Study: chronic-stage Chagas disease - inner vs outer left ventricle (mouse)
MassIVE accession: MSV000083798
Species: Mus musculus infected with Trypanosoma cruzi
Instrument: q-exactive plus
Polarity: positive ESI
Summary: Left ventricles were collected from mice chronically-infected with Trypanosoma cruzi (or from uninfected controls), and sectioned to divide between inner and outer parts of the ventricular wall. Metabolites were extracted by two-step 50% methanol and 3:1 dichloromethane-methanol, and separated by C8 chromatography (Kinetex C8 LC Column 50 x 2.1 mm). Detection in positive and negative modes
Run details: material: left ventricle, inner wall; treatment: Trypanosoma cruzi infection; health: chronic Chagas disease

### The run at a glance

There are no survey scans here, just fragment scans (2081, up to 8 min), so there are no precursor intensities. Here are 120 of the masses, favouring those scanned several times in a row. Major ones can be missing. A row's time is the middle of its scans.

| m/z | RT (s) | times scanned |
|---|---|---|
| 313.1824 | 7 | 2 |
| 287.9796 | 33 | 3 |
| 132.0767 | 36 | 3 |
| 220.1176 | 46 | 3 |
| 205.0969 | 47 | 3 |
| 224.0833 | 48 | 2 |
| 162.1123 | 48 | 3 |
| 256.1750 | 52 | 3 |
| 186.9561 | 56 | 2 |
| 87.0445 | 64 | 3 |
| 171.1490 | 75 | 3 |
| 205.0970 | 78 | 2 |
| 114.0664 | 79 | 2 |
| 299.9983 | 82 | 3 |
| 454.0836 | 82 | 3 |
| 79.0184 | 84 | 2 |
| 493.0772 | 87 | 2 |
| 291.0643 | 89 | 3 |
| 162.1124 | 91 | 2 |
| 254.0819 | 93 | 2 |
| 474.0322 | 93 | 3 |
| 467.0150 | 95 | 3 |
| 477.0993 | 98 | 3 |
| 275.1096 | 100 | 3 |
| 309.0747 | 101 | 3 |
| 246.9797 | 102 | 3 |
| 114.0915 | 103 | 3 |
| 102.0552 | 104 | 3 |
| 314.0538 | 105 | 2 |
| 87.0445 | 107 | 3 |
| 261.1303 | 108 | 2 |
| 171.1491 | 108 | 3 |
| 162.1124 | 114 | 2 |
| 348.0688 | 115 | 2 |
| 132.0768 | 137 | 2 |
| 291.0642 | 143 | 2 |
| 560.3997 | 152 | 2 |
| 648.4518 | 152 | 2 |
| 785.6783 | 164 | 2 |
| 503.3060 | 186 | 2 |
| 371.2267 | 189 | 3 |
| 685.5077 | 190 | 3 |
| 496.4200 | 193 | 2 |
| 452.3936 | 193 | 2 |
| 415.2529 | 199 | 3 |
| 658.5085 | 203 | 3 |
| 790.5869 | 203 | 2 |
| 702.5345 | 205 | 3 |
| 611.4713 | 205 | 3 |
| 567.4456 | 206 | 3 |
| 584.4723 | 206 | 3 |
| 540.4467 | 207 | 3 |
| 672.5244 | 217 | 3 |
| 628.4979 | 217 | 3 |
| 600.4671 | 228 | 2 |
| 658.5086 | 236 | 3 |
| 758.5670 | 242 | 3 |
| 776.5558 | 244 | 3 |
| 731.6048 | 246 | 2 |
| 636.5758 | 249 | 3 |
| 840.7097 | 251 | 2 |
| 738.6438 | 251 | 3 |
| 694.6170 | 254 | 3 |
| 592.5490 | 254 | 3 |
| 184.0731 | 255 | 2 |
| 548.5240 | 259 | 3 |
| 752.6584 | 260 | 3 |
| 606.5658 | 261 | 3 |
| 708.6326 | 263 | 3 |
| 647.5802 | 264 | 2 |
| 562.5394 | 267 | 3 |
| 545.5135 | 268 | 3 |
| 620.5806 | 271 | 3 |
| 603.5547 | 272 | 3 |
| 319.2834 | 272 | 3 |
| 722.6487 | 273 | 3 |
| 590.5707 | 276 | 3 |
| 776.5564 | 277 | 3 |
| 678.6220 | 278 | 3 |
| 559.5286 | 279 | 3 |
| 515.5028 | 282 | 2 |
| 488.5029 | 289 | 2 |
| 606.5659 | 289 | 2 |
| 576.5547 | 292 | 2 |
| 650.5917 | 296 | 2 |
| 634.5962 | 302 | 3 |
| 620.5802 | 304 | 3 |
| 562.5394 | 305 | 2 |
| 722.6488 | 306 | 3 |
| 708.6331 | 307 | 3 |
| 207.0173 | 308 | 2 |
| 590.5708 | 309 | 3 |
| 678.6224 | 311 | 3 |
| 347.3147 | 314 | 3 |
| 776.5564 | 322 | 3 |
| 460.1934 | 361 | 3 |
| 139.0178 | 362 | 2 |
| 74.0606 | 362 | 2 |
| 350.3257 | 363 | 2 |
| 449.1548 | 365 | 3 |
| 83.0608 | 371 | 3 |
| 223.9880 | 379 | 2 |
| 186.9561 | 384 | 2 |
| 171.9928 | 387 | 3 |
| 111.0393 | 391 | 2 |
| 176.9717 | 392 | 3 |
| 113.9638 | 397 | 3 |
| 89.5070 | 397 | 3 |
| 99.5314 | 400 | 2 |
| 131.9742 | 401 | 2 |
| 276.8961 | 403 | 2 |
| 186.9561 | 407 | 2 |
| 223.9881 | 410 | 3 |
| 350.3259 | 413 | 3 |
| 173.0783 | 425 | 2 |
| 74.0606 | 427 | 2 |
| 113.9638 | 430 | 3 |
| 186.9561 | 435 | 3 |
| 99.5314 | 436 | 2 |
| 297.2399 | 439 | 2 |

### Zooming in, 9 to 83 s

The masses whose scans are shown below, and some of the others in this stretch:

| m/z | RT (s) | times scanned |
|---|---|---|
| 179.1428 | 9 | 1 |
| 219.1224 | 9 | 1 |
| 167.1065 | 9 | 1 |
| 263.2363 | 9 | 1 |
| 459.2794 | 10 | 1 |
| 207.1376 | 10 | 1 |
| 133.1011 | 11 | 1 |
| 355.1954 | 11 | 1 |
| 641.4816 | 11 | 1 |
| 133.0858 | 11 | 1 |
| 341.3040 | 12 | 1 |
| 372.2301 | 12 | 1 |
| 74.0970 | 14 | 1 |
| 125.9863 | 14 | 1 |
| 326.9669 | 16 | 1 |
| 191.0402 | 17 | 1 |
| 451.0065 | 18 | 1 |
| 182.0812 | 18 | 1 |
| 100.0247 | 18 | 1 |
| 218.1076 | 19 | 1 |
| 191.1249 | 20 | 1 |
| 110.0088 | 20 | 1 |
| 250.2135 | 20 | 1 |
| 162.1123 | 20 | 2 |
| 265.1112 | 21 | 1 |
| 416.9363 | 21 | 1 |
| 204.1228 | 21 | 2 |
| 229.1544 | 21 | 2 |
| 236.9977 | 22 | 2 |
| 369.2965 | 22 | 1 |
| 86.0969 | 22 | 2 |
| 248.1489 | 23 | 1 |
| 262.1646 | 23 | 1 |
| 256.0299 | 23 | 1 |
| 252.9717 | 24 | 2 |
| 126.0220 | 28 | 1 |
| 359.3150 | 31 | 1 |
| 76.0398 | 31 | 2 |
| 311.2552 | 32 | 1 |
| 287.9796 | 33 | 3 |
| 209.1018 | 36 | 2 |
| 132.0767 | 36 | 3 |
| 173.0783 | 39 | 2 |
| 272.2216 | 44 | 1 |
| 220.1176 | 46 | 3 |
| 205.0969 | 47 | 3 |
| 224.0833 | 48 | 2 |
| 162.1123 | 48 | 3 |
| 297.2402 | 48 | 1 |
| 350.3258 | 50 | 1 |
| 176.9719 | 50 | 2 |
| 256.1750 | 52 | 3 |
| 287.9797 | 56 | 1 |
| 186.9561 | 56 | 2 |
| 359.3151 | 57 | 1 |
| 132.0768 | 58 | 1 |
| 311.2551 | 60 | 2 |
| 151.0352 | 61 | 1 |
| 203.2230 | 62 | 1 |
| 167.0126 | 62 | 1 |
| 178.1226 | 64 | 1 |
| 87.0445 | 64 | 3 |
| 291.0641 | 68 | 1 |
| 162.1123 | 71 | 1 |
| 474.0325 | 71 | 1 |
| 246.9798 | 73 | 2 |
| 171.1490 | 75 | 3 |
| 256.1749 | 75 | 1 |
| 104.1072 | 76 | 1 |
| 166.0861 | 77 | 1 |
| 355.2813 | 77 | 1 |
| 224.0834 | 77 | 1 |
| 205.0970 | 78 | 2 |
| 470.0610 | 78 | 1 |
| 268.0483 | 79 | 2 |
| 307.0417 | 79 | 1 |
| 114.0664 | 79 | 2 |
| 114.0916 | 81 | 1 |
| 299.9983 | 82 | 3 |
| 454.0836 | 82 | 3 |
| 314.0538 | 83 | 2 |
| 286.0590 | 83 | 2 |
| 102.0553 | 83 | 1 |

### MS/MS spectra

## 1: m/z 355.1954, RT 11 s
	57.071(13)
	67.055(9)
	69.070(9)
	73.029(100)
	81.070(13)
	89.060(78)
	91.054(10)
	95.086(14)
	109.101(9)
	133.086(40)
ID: Fragment formulas: 95.086 C7H11+, 89.060 C4H9O2+, 81.070 C6H9+, 73.029 C3H5O2+. Ion C15H31O9+, likely [M+H]+ of C15H30O9; structure open. Estimated probability 0.87.
Ranked candidates for C15H30O9 [M+H]+:
- 0.13 O=COCCOCCOCCOCCOCCOCCOCCO (in silico)
- 0.07 O=C(O)CCOCCOCCOCCOCCOCCOCCO
- 0.80 other

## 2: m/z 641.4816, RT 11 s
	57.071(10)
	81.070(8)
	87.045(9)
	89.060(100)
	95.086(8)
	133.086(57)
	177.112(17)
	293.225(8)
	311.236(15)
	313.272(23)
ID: Ion C33H69O11+, likely [M+H]+ of C33H68O11; structure open. Estimated probability 0.89. Likely class: Organooxygen compounds.

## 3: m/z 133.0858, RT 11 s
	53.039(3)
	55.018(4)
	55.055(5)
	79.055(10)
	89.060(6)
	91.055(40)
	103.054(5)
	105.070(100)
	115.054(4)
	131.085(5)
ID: Losses from the precursor: 3 H2O to 79.055. Composition C6H13O3+; not identified further. Possibly formed in the source. Some main peaks are unassigned, so the spectrum may be mixed.

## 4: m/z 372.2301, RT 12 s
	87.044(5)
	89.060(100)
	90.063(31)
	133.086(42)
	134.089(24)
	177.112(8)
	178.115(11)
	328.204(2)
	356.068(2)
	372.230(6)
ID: By mass alone: 89.060 C4H9O2+, 87.044 C4H7O2+. Commonly read as 89.060 (polyethylene glycol unit), though other structures fit.

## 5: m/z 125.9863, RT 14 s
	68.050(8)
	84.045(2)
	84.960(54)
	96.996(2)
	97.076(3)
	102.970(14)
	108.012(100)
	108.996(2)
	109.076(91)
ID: Unassigned.

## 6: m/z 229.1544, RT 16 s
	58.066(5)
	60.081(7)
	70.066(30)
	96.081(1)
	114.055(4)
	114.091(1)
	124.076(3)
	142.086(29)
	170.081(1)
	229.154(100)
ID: Fragment formulas: 142.086 C7H12NO2+, 124.076 C7H10NO+, 114.055 C5H8NO2+, 70.066 C4H8N+, 60.081 C3H10N+, 58.066 C3H8N+. [M]+ of C11H21N2O3, probably Tmap, CC(C(=O)N1CCCC1C(=O)[O-])[N+](C)(C)C. Estimated probability 0.70. Likely class: Carboxylic acids and derivatives.
Ranked candidates for C11H20N2O3 [M]+:
- 0.70 Tmap, CC(C(=O)N1CCCC1C(=O)[O-])[N+](C)(C)C
- 0.30 other

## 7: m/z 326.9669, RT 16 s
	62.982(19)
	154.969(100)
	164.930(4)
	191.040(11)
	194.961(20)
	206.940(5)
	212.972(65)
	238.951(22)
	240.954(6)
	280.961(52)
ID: Likely inorganic or metal-containing ion. Estimated probability 0.80.

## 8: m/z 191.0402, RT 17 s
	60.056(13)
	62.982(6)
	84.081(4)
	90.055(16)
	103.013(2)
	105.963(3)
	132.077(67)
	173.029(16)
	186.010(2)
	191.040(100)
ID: Losses from the precursor: H2O to 173.029.

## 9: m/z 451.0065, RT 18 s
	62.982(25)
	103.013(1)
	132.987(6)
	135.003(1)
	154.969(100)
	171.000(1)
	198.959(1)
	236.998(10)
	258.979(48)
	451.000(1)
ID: Likely inorganic or metal-containing ion. Estimated probability 0.80.

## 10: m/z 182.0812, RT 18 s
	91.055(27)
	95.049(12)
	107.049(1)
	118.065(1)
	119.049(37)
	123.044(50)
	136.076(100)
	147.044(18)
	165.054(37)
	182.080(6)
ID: Assigned product ions: 165.054 C9H9O3+, 136.076 C8H10NO+, 123.044 C7H7O2+, 119.049 C8H7O+. Composition C9H12NO3+; not identified further. Estimated probability 1.00. Likely class: Carboxylic acids and derivatives.

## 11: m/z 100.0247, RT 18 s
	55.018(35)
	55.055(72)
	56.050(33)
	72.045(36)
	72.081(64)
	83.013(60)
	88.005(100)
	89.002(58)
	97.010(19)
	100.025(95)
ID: Unassigned.

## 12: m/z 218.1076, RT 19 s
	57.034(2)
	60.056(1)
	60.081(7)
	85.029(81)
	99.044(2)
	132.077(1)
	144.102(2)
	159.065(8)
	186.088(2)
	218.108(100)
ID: By mass alone: 60.081 C3H10N+.

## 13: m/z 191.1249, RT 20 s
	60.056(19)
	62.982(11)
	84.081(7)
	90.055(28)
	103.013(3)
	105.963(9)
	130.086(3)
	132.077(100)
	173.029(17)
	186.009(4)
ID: Unassigned.

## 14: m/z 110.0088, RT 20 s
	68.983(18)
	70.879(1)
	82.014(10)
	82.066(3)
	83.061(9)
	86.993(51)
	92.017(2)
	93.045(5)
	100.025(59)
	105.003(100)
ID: Reads as magnesium adduct ion (MgC3H4NO2+). Estimated probability 0.96.

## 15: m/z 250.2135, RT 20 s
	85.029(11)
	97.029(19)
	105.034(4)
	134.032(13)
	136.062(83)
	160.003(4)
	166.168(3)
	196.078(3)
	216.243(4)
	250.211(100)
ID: Not annotated.

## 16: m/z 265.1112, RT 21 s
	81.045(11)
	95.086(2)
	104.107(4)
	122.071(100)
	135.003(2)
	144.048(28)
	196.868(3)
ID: Composition C12H17N4OS+; not identified further. Estimated probability 1.00. Likely class: Diazines.

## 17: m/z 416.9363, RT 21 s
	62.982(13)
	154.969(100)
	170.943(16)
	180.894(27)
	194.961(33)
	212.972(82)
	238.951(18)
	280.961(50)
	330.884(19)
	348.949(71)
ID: Likely inorganic or metal-containing ion. Estimated probability 0.80.

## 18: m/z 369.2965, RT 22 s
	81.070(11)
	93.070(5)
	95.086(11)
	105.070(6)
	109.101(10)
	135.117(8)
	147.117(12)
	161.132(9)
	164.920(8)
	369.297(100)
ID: Fragment formulas: 147.117 C11H15+, 95.086 C7H11+. C20H42NaO4+ fits the precursor's mass; [M+Na]+ of C20H42O4. Structure not assigned.

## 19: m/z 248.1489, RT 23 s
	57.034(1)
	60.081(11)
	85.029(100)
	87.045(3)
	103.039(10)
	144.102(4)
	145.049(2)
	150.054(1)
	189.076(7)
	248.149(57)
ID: Fragments: 189.076 C8H13O5+, 103.039 C4H7O3+, 85.029 C4H5O2+, 60.081 C3H10N+. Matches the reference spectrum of CAR 4:0;O: C11H21NO5, ion [M+H]+. Belongs to acylcarnitine.

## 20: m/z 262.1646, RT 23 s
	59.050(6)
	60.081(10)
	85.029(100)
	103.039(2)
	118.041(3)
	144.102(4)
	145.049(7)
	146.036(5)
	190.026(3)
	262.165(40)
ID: Fragments: 85.029 C4H5O2+, 60.081 C3H10N+. CAR 5:0;O, C12H23NO5, [M+H]+; acylcarnitine by its class-specific fragments. The places of the oxygens and of any double bond are not determined.

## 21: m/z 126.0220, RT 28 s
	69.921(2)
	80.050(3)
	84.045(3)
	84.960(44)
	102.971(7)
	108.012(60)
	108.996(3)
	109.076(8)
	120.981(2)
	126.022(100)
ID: Fragment formulas: 108.996 C2H5O3S+, 108.012 C2H6NO2S+. Taurine, NCCS(=O)(=O)O or a close isomer (C2H7NO3S, [M+H]+). Estimated probability 0.94. Likely class: Organic sulfonic acids and derivatives.
Ranked candidates for C2H7NO3S [M+H]+:
- 0.48 Taurine, NCCS(=O)(=O)O
- 0.52 other

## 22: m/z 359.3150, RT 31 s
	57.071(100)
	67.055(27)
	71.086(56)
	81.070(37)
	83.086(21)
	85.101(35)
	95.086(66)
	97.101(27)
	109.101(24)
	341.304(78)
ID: Fragment formulas: 341.304 C21H41O3+, 95.086 C7H11+, 85.101 C6H13+, 81.070 C6H9+, 71.086 C5H11+, 57.071 C4H9+. Ion C21H43O4+, likely [M+H]+ of C21H42O4; structure open. Estimated probability 0.97. Likely class: Glycerolipids.

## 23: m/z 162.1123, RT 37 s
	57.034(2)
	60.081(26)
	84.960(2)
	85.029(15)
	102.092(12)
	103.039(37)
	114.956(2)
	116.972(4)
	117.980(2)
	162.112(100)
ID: Fragments: 103.039 C4H7O3+, 60.081 C3H10N+. Composition C7H16NO3+; not identified further. Estimated probability 1.00. Likely class: Organonitrogen compounds.

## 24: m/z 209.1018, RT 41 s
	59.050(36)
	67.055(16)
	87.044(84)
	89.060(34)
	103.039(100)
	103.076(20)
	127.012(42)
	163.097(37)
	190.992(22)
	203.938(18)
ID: Fragment formulas: 103.039 C4H7O3+, 87.044 C4H7O2+. Composition C8H17O6+; not identified further. Estimated probability 0.98.

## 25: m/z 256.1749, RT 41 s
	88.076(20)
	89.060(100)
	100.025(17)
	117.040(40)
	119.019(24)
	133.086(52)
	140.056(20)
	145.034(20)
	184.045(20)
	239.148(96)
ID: Fragment formulas: 239.148 C10H23O6+, 89.060 C4H9O2+. Composition C10H26NO6+; not identified further. Estimated probability 0.99.

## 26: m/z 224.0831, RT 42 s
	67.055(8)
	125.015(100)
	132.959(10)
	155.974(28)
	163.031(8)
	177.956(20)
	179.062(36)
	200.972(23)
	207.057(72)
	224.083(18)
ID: Fragment formulas: 207.057 C12H12ClO+, 179.062 C11H12Cl+, 163.031 C10H8Cl+, 125.015 C7H6Cl+, 67.055 C5H7+. Composition C12H15ClNO+; not identified further. Estimated probability 1.00. Likely class: Benzene and substituted derivatives.

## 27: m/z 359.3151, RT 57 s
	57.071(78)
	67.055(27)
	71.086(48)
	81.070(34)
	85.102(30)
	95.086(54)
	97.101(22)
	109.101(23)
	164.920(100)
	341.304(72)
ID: Fragment formulas: 95.086 C7H11+, 81.070 C6H9+, 71.086 C5H11+, 57.071 C4H9+. Ion C21H43O4+, likely [M+H]+ of C21H42O4; structure open. Estimated probability 0.97. Likely class: Glycerolipids.

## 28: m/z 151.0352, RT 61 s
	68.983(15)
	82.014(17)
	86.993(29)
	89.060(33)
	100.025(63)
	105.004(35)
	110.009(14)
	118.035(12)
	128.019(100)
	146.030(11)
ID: Reads as magnesium adduct ion (MgC5H7N2O2+). Estimated probability 0.60.

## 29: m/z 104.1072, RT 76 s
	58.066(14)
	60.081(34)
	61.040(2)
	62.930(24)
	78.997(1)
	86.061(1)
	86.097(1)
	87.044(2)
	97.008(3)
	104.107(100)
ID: Fragment formulas: 60.081 C3H10N+, 58.066 C3H8N+. Choline, C[N+](C)(C)CCO; C5H14NO, [M]+. No standard was run. Estimated probability 0.95. Likely class: Organonitrogen compounds.
Ranked candidates for C5H14NO [M]+:
- 0.95 Choline, C[N+](C)(C)CCO
- 0.05 other

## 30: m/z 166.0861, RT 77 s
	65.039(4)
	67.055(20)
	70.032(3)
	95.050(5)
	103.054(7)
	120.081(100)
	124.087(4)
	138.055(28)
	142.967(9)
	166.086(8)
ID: Assigned ions: 138.055 C7H8NO2+, 120.081 C8H10N+, 67.055 C5H7+. Composition C9H12NO2+; not identified further. Estimated probability 1.00. Likely class: Carboxylic acids and derivatives.

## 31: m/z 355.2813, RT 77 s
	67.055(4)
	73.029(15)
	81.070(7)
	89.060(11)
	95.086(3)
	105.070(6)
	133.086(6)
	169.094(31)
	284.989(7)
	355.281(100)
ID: Ion C19H40NaO4+, likely [M+Na]+ of C19H40O4; structure open. Another ion of the same compound would help confirm this. Estimated probability 0.87.

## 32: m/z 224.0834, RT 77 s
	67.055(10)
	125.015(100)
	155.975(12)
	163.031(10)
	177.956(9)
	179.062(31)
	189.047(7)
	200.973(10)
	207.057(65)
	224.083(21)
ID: Assigned ions: 207.057 C12H12ClO+, 125.015 C7H6Cl+. Composition C12H15ClNO+; not identified further. Estimated probability 1.00. Likely class: Benzene and substituted derivatives.

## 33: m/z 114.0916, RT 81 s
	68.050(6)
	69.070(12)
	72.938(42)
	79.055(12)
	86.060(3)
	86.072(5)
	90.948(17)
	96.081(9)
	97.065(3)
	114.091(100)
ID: Losses from the precursor: H2O to 96.081, H2O + NH3 to 79.055, CH3NO to 69.070, C2H6O to 68.050. Assigned ions: 97.065 C6H9O+, 96.081 C6H10N+, 86.060 C4H8NO+, 79.055 C6H7+, 69.070 C5H9+, 68.050 C4H6N+. Ion C6H12NO+, likely [M+H]+ of C6H11NO; structure open.

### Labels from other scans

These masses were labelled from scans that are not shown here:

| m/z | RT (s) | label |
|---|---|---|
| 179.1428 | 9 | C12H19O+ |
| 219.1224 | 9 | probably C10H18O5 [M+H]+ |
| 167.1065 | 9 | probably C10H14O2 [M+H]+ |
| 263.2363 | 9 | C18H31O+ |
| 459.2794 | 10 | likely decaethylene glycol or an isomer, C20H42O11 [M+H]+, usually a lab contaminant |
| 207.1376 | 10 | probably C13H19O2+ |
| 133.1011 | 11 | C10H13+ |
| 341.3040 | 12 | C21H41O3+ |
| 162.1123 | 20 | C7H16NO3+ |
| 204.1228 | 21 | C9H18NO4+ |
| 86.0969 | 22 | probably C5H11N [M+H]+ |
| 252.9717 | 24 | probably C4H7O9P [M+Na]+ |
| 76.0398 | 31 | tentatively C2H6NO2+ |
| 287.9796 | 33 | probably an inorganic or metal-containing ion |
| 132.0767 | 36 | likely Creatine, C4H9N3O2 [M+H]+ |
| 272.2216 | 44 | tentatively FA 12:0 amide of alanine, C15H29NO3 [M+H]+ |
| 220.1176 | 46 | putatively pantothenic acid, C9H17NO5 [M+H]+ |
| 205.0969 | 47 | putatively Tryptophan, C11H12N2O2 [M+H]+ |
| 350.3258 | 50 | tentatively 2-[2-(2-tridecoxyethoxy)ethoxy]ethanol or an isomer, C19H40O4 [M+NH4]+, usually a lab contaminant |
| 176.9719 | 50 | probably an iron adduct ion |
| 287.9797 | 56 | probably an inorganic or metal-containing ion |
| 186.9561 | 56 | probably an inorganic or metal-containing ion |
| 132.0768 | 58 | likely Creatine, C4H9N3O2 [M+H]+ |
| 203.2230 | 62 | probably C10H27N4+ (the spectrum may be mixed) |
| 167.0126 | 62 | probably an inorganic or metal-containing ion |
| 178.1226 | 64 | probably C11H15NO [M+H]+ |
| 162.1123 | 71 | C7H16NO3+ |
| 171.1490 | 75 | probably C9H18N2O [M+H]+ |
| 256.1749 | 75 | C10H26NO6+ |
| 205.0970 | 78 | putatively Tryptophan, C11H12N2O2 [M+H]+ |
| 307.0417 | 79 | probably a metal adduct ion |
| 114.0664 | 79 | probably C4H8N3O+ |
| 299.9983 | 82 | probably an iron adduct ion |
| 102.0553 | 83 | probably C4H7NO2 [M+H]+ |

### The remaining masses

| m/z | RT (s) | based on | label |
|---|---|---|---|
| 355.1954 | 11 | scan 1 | probably C15H30O9 [M+H]+ |
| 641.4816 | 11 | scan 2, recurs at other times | probably C33H68O11 [M+H]+ (perhaps background, or a peak's tail) |
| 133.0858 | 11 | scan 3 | probably C6H13O3+ (the spectrum may be mixed) |
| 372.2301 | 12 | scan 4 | no label |
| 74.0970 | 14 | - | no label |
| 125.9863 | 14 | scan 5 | no label |
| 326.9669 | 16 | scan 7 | probably an inorganic or metal-containing ion |
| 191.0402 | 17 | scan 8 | no label |
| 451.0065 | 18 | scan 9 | probably an inorganic or metal-containing ion |
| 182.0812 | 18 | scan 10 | C9H12NO3+ |
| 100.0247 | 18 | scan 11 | no label |
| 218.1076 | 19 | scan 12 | no label |
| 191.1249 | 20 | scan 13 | no label |
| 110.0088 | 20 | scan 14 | probably a magnesium adduct ion |
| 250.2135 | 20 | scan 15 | no label |
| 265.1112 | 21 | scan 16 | C12H17N4OS+ |
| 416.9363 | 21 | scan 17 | probably an inorganic or metal-containing ion |
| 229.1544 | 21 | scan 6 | likely Tmap, C11H21N2O3 [M]+ |
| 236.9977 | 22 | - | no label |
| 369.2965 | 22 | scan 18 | probably C20H42O4 [M+Na]+ |
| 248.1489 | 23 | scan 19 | putatively CAR 4:0;O, C11H21NO5 [M+H]+ |
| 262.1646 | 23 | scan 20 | CAR 5:0;O, C12H23NO5 [M+H]+ |
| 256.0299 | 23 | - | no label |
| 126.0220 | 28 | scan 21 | Taurine or an isomer, C2H7NO3S [M+H]+ |
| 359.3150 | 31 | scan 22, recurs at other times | probably C21H42O4 [M+H]+ (perhaps background, or a peak's tail) |
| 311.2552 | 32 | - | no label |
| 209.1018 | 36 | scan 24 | C8H17O6+ |
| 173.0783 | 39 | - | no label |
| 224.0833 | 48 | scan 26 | C12H15ClNO+ |
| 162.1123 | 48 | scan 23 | C7H16NO3+ |
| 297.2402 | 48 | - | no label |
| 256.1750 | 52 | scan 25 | C10H26NO6+ |
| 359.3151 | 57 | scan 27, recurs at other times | probably C21H42O4 [M+H]+ (perhaps background, or a peak's tail) |
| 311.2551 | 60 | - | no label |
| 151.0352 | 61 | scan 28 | probably a magnesium adduct ion |
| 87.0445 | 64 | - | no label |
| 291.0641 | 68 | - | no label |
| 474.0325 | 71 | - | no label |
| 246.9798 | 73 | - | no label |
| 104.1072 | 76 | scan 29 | Choline, C5H14NO [M]+ |
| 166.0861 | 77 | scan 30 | C9H12NO2+ |
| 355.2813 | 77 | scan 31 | probably C19H40O4 [M+Na]+ |
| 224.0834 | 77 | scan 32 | C12H15ClNO+ |
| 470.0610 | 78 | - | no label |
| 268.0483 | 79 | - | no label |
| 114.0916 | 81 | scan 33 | probably C6H11NO [M+H]+ |
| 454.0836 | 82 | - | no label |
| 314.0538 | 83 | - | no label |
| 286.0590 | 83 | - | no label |